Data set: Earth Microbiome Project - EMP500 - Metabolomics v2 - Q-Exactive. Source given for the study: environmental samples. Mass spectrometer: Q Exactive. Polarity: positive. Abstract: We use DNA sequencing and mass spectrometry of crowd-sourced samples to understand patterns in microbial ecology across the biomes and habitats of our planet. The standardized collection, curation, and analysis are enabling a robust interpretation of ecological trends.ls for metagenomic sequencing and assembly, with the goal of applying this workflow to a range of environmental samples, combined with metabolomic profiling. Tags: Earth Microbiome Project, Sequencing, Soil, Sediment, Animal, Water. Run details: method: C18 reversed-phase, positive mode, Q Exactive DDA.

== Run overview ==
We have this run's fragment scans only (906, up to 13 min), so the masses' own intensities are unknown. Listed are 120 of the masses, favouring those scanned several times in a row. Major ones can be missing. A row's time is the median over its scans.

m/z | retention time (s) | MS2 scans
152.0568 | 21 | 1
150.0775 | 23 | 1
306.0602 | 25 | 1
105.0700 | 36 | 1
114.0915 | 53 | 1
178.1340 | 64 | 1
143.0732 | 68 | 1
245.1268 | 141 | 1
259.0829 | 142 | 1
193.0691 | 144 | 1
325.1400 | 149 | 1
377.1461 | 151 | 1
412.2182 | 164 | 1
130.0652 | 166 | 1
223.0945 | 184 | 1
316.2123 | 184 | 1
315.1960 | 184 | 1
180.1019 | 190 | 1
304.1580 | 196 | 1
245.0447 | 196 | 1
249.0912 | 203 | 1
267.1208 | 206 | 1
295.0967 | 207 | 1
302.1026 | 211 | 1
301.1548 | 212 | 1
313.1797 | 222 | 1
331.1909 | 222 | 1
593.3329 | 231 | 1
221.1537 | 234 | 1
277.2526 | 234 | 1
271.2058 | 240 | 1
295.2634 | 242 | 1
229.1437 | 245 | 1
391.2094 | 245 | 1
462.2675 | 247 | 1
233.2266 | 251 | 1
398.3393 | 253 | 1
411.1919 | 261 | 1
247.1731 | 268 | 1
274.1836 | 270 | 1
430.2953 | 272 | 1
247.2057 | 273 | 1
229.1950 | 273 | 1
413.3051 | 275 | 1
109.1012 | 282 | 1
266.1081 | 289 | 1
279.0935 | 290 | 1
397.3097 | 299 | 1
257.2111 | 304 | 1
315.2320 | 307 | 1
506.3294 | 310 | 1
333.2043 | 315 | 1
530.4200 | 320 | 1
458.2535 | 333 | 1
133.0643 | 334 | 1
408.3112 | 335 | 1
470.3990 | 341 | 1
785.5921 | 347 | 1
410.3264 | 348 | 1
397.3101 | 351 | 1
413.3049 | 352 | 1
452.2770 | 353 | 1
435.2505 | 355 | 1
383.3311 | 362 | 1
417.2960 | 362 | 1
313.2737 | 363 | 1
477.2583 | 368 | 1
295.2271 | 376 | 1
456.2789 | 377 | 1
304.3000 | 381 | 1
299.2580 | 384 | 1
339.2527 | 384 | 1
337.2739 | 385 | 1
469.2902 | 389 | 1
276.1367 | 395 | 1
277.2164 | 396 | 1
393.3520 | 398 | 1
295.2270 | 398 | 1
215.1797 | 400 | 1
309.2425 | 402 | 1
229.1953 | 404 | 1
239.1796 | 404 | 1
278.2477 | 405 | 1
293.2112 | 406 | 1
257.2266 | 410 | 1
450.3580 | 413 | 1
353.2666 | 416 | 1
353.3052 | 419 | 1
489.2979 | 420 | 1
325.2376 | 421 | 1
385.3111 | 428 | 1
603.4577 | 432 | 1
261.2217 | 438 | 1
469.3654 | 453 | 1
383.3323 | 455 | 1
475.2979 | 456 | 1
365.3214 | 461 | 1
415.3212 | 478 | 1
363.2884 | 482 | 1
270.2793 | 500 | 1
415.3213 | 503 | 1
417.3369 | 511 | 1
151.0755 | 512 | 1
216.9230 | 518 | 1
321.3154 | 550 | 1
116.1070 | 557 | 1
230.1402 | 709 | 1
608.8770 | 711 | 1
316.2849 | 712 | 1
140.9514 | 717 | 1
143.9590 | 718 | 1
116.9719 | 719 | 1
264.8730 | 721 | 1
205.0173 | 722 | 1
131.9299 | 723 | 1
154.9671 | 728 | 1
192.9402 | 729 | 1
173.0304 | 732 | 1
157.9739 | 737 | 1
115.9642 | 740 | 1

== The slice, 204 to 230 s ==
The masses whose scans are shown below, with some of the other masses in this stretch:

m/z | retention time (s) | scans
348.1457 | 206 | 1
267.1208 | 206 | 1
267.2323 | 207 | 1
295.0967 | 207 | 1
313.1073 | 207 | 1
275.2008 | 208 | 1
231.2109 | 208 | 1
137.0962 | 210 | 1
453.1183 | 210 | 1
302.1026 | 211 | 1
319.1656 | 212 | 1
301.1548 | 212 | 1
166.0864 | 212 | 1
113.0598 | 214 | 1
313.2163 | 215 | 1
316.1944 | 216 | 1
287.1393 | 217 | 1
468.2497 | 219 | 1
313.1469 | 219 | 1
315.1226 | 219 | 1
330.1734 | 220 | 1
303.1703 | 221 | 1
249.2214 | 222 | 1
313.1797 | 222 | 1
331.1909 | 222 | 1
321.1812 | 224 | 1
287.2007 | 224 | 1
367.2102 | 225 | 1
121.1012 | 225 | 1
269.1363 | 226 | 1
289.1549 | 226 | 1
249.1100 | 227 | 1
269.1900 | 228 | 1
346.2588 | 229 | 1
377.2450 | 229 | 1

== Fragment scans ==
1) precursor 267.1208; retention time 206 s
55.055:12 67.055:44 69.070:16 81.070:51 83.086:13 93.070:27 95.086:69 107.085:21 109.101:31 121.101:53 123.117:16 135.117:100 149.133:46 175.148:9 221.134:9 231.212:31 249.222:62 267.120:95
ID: C12H20NaO5+; most likely C12H20O5 as [M+Na]+. No structure assigned. This scan alone may not settle the call.
Fragment ions:
  m/z 267.120 C12H20NaO5+ (precursor)
  m/z 149.133 C11H17+
  m/z 135.117 C10H15+
  m/z 123.117 C9H15+
  m/z 109.101 C8H13+
  m/z 107.085 C8H11+
  m/z 95.086 C7H11+
  m/z 93.070 C7H9+
  m/z 83.086 C6H11+
  m/z 81.070 C6H9+
  m/z 69.070 C5H9+
  m/z 67.055 C5H7+
  m/z 55.055 C4H7+

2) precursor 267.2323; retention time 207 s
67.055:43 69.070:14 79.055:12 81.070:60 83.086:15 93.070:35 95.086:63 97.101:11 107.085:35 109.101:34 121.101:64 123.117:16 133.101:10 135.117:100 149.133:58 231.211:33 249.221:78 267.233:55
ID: Composition C17H31O2+; not identified further.
Fragment ions:
  m/z 267.233 C17H31O2+ (precursor)
  m/z 249.221 C17H29O+
  m/z 231.211 C17H27+
  m/z 149.133 C11H17+
  m/z 135.117 C10H15+
  m/z 133.101 C10H13+
  m/z 123.117 C9H15+
  m/z 109.101 C8H13+
  m/z 107.085 C8H11+
  m/z 97.101 C7H13+
  m/z 95.086 C7H11+
  m/z 93.070 C7H9+
  m/z 83.086 C6H11+
  m/z 81.070 C6H9+
  m/z 79.055 C6H7+
  m/z 69.070 C5H9+
  m/z 67.055 C5H7+

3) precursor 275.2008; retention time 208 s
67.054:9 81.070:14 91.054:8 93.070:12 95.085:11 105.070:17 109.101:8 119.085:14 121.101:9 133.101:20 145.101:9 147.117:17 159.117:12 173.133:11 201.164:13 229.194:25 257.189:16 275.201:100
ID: Composition C18H27O2+; not identified further.
Fragment ions:
  m/z 275.201 C18H27O2+ (precursor)
  m/z 257.189 C18H25O+
  m/z 229.194 C17H25+
  m/z 201.164 C15H21+
  m/z 173.133 C13H17+
  m/z 159.117 C12H15+
  m/z 147.117 C11H15+
  m/z 145.101 C11H13+
  m/z 133.101 C10H13+
  m/z 119.085 C9H11+
  m/z 109.101 C8H13+
  m/z 105.070 C8H9+
  m/z 95.085 C7H11+
  m/z 93.070 C7H9+
  m/z 91.054 C7H7+
  m/z 81.070 C6H9+
  m/z 67.054 C5H7+

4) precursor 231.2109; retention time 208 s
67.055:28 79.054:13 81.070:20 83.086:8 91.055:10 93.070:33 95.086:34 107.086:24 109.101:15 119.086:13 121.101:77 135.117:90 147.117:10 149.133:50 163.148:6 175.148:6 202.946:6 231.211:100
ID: Composition C17H27+; not identified further.
Fragment ions:
  m/z 231.211 C17H27+ (precursor)
  m/z 175.148 C13H19+
  m/z 163.148 C12H19+
  m/z 149.133 C11H17+
  m/z 147.117 C11H15+
  m/z 135.117 C10H15+
  m/z 119.086 C9H11+
  m/z 109.101 C8H13+
  m/z 107.086 C8H11+
  m/z 95.086 C7H11+
  m/z 93.070 C7H9+
  m/z 91.055 C7H7+
  m/z 83.086 C6H11+
  m/z 81.070 C6H9+
  m/z 79.054 C6H7+
  m/z 67.055 C5H7+

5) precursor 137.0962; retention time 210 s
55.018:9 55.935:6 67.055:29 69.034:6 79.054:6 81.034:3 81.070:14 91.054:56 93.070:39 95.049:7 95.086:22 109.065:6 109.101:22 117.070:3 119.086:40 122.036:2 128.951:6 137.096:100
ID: Composition C9H13O+; not identified further.
Fragment ions:
  m/z 137.096 C9H13O+ (precursor)
  m/z 119.086 C9H11+
  m/z 109.101 C8H13+
  m/z 109.065 C7H9O+
  m/z 95.086 C7H11+
  m/z 95.049 C6H7O+
  m/z 93.070 C7H9+
  m/z 91.054 C7H7+
  m/z 81.070 C6H9+
  m/z 81.034 C5H5O+
  m/z 79.054 C6H7+
  m/z 69.034 C4H5O+
  m/z 67.055 C5H7+
  m/z 55.018 C3H3O+
Structure candidates for C9H12O [M+H]+, most likely first:
  1-(cyclopenten-1-yl)but-3-en-2-one, C=CC(=O)CC1=CCCC1: 0.06
  nonatrienal, CCC=CC=CC=CC=O: 0.05
  something else: 0.89

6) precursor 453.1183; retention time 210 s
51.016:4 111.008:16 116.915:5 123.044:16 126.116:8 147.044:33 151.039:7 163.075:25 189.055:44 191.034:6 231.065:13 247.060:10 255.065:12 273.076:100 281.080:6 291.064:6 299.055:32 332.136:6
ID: Ion formula probably C24H21O9+.
Fragment ions:
  m/z 299.055 C16H11O6+
  m/z 273.076 C15H13O5+
  m/z 255.065 C15H11O4+
  m/z 247.060 C13H11O5+
  m/z 231.065 C13H11O4+
  m/z 191.034 C10H7O4+
  m/z 189.055 C11H9O3+
  m/z 163.075 C10H11O2+
  m/z 151.039 C8H7O3+
  m/z 147.044 C9H7O2+
  m/z 123.044 C7H7O2+
  m/z 111.008 C5H3O3+

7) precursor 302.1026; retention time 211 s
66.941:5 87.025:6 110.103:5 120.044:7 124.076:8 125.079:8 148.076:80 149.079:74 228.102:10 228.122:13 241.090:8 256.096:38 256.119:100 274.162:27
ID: Ion formula probably C16H16NO5+. This scan alone may not settle the call. Some main peaks are unassigned, so the spectrum may be mixed.

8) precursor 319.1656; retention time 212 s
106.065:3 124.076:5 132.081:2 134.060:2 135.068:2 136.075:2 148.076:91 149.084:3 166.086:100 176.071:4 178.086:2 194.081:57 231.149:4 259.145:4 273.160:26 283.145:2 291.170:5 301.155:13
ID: C17H23N2O4+; most likely C17H22N2O4 as [M+H]+. No structure assigned.
Fragment ions:
  m/z 301.155 C17H21N2O3+
  m/z 291.170 C16H23N2O3+
  m/z 273.160 C16H21N2O2+
  m/z 231.149 C14H19N2O+
  m/z 194.081 C10H12NO3+
  m/z 166.086 C9H12NO2+
  m/z 148.076 C9H10NO+
  m/z 124.076 C7H10NO+

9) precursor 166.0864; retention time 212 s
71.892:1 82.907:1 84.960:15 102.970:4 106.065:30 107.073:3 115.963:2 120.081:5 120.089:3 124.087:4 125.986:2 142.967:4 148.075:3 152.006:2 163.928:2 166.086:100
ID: C9H12NO2+; most likely C9H11NO2 as [M+H]+. No structure assigned. This scan alone may not settle the call.
Fragment ions:
  m/z 166.086 C9H12NO2+ (precursor)
  m/z 120.081 C8H10N+
  m/z 107.073 C7H9N+•
  m/z 106.065 C7H8N+
Structure candidates for C9H11NO2 [M+H]+, most likely first:
  3-(4-Aminophenyl)propionic acid, Nc1ccc(CCC(=O)O)cc1: 0.39
  something else: 0.61

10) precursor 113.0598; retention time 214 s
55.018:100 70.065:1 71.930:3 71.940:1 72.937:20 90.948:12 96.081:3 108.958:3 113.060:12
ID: Composition C6H9O2+; not identified further. This scan alone may not settle the call.
Fragment ions:
  m/z 113.060 C6H9O2+ (precursor)
  m/z 55.018 C3H3O+
Structure candidates for C6H10O3 [M+H-H2O]+, most likely first:
  2-hydroxypropyl prop-2-enoate, C=CC(=O)OCC(C)O: 0.08
  3-hydroxypropyl prop-2-enoate, C=CC(=O)OCCCO: 0.03
  something else: 0.89

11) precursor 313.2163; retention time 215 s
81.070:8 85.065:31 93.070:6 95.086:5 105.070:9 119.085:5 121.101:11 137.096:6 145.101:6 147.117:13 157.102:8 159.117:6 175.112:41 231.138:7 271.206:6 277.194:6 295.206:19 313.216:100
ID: Composition C21H29O2+; not identified further. Class: Steroids and steroid derivatives.
Fragment ions:
  m/z 313.216 C21H29O2+ (precursor)
  m/z 295.206 C21H27O+
  m/z 277.194 C21H25+
  m/z 271.206 C19H27O+
  m/z 231.138 C15H19O2+
  m/z 175.112 C12H15O+
  m/z 159.117 C12H15+
  m/z 157.102 C12H13+
  m/z 147.117 C11H15+
  m/z 145.101 C11H13+
  m/z 137.096 C9H13O+
  m/z 119.085 C9H11+
  m/z 105.070 C8H9+
  m/z 95.086 C7H11+
  m/z 93.070 C7H9+
  m/z 85.065 C5H9O+
  m/z 81.070 C6H9+

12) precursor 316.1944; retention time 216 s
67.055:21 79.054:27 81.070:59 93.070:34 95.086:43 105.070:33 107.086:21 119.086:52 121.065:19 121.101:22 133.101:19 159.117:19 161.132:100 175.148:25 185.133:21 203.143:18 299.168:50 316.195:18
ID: Ion formula probably C16H30NO3S+.
Fragment ions:
  m/z 316.195 C16H30NO3S+ (precursor)
  m/z 299.168 C16H27O3S+
  m/z 203.143 C14H19O+
  m/z 185.133 C14H17+
  m/z 175.148 C13H19+
  m/z 161.132 C12H17+
  m/z 159.117 C12H15+
  m/z 133.101 C10H13+
  m/z 121.065 C8H9O+
  m/z 119.086 C9H11+
  m/z 107.086 C8H11+
  m/z 105.070 C8H9+
  m/z 95.086 C7H11+
  m/z 93.070 C7H9+
  m/z 81.070 C6H9+
  m/z 79.054 C6H7+
  m/z 67.055 C5H7+

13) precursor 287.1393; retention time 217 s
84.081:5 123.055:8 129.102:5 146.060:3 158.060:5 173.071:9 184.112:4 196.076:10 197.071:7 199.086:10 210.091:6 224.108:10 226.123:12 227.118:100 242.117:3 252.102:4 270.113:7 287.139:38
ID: C16H19N2O3+; most likely C16H18N2O3 as [M+H]+. No structure assigned.
Fragment ions:
  m/z 287.139 C16H19N2O3+ (precursor)
  m/z 270.113 C16H16NO3+
  m/z 252.102 C16H14NO2+
  m/z 227.118 C14H15N2O+
  m/z 226.123 C15H16NO+
  m/z 224.108 C15H14NO+
  m/z 210.091 C14H12NO+
  m/z 199.086 C12H11N2O+
  m/z 197.071 C12H9N2O+
  m/z 196.076 C13H10NO+
  m/z 173.071 C10H9N2O+
  m/z 158.060 C10H8NO+
  m/z 129.102 C6H13N2O+
  m/z 123.055 C6H7N2O+
  m/z 84.081 C5H10N+

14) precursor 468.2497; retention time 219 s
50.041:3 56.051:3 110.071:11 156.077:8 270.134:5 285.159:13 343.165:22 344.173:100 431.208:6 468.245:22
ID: Ion formula probably C26H34N3O5+. This ion alone may not settle the call.
Fragment ions:
  m/z 468.245 C26H34N3O5+ (precursor)
  m/z 344.173 C19H24N2O4+•
  m/z 343.165 C19H23N2O4+
  m/z 285.159 C17H21N2O2+
  m/z 270.134 C13H20NO5+
  m/z 156.077 C6H10N3O2+
  m/z 110.071 C5H8N3+

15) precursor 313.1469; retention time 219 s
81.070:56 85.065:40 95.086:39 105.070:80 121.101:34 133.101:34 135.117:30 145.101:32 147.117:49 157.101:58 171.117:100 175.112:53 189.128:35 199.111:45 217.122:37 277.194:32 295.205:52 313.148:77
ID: Ranked ion formulas (unconfirmed): C19H22ClN2+ 0.24. Small ions: 171.117 C13H15+, 157.101 C12H13+, 147.117 C11H15+, 145.101 C11H13+, 135.117 C10H15+, 133.101 C10H13+, 105.070 C8H9+, 95.086 C7H11+, 85.065 C5H9O+, 81.070 C6H9+.

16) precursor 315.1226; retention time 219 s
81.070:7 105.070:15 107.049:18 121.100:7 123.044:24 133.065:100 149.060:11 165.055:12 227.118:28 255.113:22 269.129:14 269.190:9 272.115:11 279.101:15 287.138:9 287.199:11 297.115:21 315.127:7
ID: C18H19O5+; most likely C18H18O5 as [M+H]+. No structure assigned. Class: Furanoid lignans. This scan alone may not settle the call.
Fragment ions:
  m/z 279.101 C18H15O3+
  m/z 165.055 C9H9O3+
  m/z 149.060 C9H9O2+
  m/z 133.065 C9H9O+
  m/z 123.044 C7H7O2+
  m/z 107.049 C7H7O+
  m/z 105.070 C8H9+
  m/z 81.070 C6H9+
Structure candidates for C18H18O5 [M+H]+, most likely first:
  4-Hydroxyenterolactone, O=C1OCC(Cc2cccc(O)c2)C1Cc1ccc(O)c(O)c1: 0.20
  4'-Hydroxyenterolactone, O=C1OCC(Cc2ccc(O)c(O)c2)C1Cc1cccc(O)c1: 0.18
  5-Hydroxyenterolactone, O=C1OCC(Cc2cccc(O)c2)C1Cc1cc(O)cc(O)c1: 0.06
  2'-Hydroxyenterolactone, O=C1OCC(Cc2cccc(O)c2O)C1Cc1cccc(O)c1: 0.04
  something else: 0.52

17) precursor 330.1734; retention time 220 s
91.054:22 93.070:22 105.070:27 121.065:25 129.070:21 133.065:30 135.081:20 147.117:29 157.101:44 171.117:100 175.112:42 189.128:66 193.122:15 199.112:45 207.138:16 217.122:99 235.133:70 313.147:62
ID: Ion formula probably C16H28NO4S+.
Fragment ions:
  m/z 313.147 C16H25O4S+
  m/z 235.133 C14H19O3+
  m/z 217.122 C14H17O2+
  m/z 207.138 C13H19O2+
  m/z 199.112 C14H15O+
  m/z 193.122 C12H17O2+
  m/z 189.128 C13H17O+
  m/z 175.112 C12H15O+
  m/z 171.117 C13H15+
  m/z 157.101 C12H13+
  m/z 147.117 C11H15+
  m/z 135.081 C9H11O+
  m/z 133.065 C9H9O+
  m/z 129.070 C10H9+
  m/z 121.065 C8H9O+
  m/z 105.070 C8H9+
  m/z 93.070 C7H9+
  m/z 91.054 C7H7+

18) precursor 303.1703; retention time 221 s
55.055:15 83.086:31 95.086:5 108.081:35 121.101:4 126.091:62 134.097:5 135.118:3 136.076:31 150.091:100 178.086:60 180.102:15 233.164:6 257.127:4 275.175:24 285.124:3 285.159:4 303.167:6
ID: Composition C17H23N2O3+; not identified further.
Fragment ions:
  m/z 275.175 C16H23N2O2+
  m/z 180.102 C10H14NO2+
  m/z 178.086 C10H12NO2+
  m/z 150.091 C9H12NO+
  m/z 136.076 C8H10NO+
  m/z 134.097 C9H12N+
  m/z 126.091 C7H12NO+
  m/z 108.081 C7H10N+
  m/z 95.086 C7H11+
  m/z 83.086 C6H11+
  m/z 55.055 C4H7+

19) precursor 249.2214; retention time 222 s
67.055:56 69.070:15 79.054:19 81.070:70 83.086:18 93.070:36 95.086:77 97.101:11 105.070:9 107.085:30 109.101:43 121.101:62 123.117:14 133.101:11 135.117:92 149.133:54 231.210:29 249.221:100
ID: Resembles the [M+H-H2O]+ spectrum of FA 16:1 (m/z 237.2213); the precursor differs by +C. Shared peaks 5, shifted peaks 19. Ion formula C17H29O+. Treat the relationship as a lead only.
Fragment ions:
  m/z 249.221 C17H29O+ (precursor)
  m/z 231.210 C17H27+
  m/z 149.133 C11H17+
  m/z 135.117 C10H15+
  m/z 133.101 C10H13+
  m/z 123.117 C9H15+
  m/z 109.101 C8H13+
  m/z 107.085 C8H11+
  m/z 105.070 C8H9+
  m/z 97.101 C7H13+
  m/z 95.086 C7H11+
  m/z 93.070 C7H9+
  m/z 83.086 C6H11+
  m/z 81.070 C6H9+
  m/z 79.054 C6H7+
  m/z 69.070 C5H9+
  m/z 67.055 C5H7+

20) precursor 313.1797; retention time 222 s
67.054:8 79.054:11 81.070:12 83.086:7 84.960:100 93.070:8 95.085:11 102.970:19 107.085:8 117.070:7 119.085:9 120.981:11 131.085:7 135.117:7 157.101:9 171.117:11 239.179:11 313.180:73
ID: Composition C20H25O3+; not identified further. This scan alone may not settle the call. Some main peaks are unassigned, so the spectrum may be mixed.

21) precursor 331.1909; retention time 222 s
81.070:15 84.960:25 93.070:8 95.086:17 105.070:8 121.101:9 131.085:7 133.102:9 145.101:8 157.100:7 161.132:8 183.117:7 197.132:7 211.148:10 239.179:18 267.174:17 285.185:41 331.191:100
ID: Composition C20H27O4+; not identified further.
Fragment ions:
  m/z 331.191 C20H27O4+ (precursor)
  m/z 285.185 C19H25O2+
  m/z 267.174 C19H23O+
  m/z 239.179 C18H23+
  m/z 211.148 C16H19+
  m/z 197.132 C15H17+
  m/z 183.117 C14H15+
  m/z 161.132 C12H17+
  m/z 157.100 C12H13+
  m/z 145.101 C11H13+
  m/z 133.102 C10H13+
  m/z 131.085 C10H11+
  m/z 105.070 C8H9+
  m/z 95.086 C7H11+
  m/z 93.070 C7H9+
  m/z 81.070 C6H9+
Structure candidates for C20H26O4 [M+H]+, most likely first:
  C=C1CC23CC1CCC2C12CCCC(C)(C(=O)OC1)C2C3(O)C=O: 0.07
  C=C1CC23CC1CCC2C12CCCC(C)(C(=O)OC1)C2C(O)C3=O: 0.04
  something else: 0.89

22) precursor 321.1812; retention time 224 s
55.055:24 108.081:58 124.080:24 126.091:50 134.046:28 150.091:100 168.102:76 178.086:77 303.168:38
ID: C17H25N2O4+; most likely C17H24N2O4 as [M+H]+. No structure assigned.
Fragment ions:
  m/z 178.086 C10H12NO2+
  m/z 168.102 C9H14NO2+
  m/z 150.091 C9H12NO+
  m/z 126.091 C7H12NO+
  m/z 108.081 C7H10N+
  m/z 55.055 C4H7+

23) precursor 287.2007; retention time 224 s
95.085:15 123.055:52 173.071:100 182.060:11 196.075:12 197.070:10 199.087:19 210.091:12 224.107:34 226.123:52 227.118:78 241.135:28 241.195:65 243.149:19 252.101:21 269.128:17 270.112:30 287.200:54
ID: Composition C19H27O2+; not identified further. This scan alone may not settle the call. Some main peaks are unassigned, so the spectrum may be mixed.

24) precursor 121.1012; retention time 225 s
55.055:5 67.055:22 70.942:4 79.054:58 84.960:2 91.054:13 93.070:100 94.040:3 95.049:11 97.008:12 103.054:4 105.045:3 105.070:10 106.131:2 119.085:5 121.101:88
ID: Composition C9H13+; not identified further. May be an in-source fragment.
Fragment ions:
  m/z 105.070 C8H9+
  m/z 93.070 C7H9+
  m/z 91.054 C7H7+
  m/z 79.054 C6H7+
  m/z 67.055 C5H7+
  m/z 55.055 C4H7+

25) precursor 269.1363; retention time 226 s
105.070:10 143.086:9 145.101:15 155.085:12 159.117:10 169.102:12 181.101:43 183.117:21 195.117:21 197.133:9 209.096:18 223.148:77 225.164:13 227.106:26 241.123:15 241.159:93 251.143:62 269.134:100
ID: Probably not a sample metabolite as such: calcium adduct ion, CaC12H25N2S+.

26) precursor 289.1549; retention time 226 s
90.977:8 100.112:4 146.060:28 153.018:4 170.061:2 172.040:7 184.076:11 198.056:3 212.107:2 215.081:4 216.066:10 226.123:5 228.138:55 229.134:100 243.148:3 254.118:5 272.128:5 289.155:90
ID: C16H21N2O3+; most likely C16H20N2O3 as [M+H]+. No structure assigned.
Fragment ions:
  m/z 289.155 C16H21N2O3+ (precursor)
  m/z 272.128 C16H18NO3+
  m/z 254.118 C16H16NO2+
  m/z 229.134 C14H17N2O+
  m/z 228.138 C15H18NO+
  m/z 226.123 C15H16NO+
  m/z 216.066 C12H10NO3+
  m/z 184.076 C12H10NO+
  m/z 172.040 C10H6NO2+
  m/z 146.060 C9H8NO+
  m/z 100.112 C6H14N+

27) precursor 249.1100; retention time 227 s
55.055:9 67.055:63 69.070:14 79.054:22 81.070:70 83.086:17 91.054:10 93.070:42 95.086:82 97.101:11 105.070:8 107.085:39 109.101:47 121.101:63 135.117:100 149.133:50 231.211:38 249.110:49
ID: C12H18NaO4+; most likely C12H18O4 as [M+Na]+. No structure assigned.
Fragment ions:
  m/z 249.110 C12H18NaO4+ (precursor)
  m/z 135.117 C10H15+
  m/z 109.101 C8H13+
  m/z 107.085 C8H11+
  m/z 105.070 C8H9+
  m/z 97.101 C7H13+
  m/z 95.086 C7H11+
  m/z 93.070 C7H9+
  m/z 91.054 C7H7+
  m/z 83.086 C6H11+
  m/z 81.070 C6H9+
  m/z 79.054 C6H7+
  m/z 69.070 C5H9+
  m/z 67.055 C5H7+
  m/z 55.055 C4H7+

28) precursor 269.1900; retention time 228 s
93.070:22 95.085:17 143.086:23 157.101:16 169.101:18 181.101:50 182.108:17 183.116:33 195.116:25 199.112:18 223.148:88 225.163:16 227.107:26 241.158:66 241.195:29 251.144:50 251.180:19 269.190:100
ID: Composition C19H25O+; not identified further.
Fragment ions:
  m/z 269.190 C19H25O+ (precursor)
  m/z 251.180 C19H23+
  m/z 241.195 C18H25+
  m/z 241.158 C17H21O+
  m/z 225.163 C17H21+
  m/z 223.148 C17H19+
  m/z 199.112 C14H15O+
  m/z 195.116 C15H15+
  m/z 183.116 C14H15+
  m/z 182.108 C14H14+•
  m/z 181.101 C14H13+
  m/z 169.101 C13H13+
  m/z 157.101 C12H13+
  m/z 143.086 C11H11+
  m/z 95.085 C7H11+
  m/z 93.070 C7H9+

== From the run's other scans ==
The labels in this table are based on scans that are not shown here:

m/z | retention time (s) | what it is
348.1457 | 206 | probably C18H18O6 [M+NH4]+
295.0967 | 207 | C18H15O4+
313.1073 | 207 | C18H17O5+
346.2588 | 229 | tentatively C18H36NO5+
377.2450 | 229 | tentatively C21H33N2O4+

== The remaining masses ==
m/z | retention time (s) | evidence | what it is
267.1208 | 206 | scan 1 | probably C12H20O5 [M+Na]+
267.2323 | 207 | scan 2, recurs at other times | C17H31O2+ (perhaps background, or a peak's tail)
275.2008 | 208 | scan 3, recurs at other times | C18H27O2+ (perhaps background, or a peak's tail)
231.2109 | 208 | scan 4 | C17H27+
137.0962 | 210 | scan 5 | C9H13O+
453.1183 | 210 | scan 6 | tentatively C24H21O9+
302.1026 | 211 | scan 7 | tentatively C16H16NO5+ (the spectrum may be mixed)
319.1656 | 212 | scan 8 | probably C17H22N2O4 [M+H]+
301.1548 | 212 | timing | probably [M+H-H2O]+ of the molecule that gives 319.1656 (C17H22N2O4)
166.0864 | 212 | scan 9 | probably C9H11NO2 [M+H]+
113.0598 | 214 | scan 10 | probably C6H9O2+
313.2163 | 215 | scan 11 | C21H29O2+
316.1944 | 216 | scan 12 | tentatively C16H30NO3S+
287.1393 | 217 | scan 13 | probably C16H18N2O3 [M+H]+
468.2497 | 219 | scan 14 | tentatively C26H34N3O5+
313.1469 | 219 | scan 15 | no label
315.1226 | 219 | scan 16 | probably C18H18O5 [M+H]+
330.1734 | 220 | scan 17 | tentatively C16H28NO4S+
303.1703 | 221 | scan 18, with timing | probably [M+H-H2O]+ of the molecule that gives 321.1812 (C17H24N2O4)
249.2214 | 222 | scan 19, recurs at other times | C17H29O+ (perhaps background, or a peak's tail)
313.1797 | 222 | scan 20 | probably C20H25O3+ (the spectrum may be mixed)
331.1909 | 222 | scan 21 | C20H27O4+
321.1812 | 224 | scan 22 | probably C17H24N2O4 [M+H]+
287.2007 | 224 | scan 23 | probably C19H27O2+ (the spectrum may be mixed)
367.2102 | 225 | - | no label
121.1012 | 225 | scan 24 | C9H13+
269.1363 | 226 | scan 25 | probably a calcium adduct ion
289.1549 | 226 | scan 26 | probably C16H20N2O3 [M+H]+
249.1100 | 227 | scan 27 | probably C12H18O4 [M+Na]+
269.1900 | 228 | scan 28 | C19H25O+

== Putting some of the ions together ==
- At 212 s, 2 masses probably come from one molecule, C17H22N2O4: 319.1656 [M+H]+ and 301.1548 [M+H-H2O]+.
- At 224 s, 2 masses probably come from one molecule, C17H24N2O4: 321.1812 [M+H]+ and 303.1703 [M+H-H2O]+.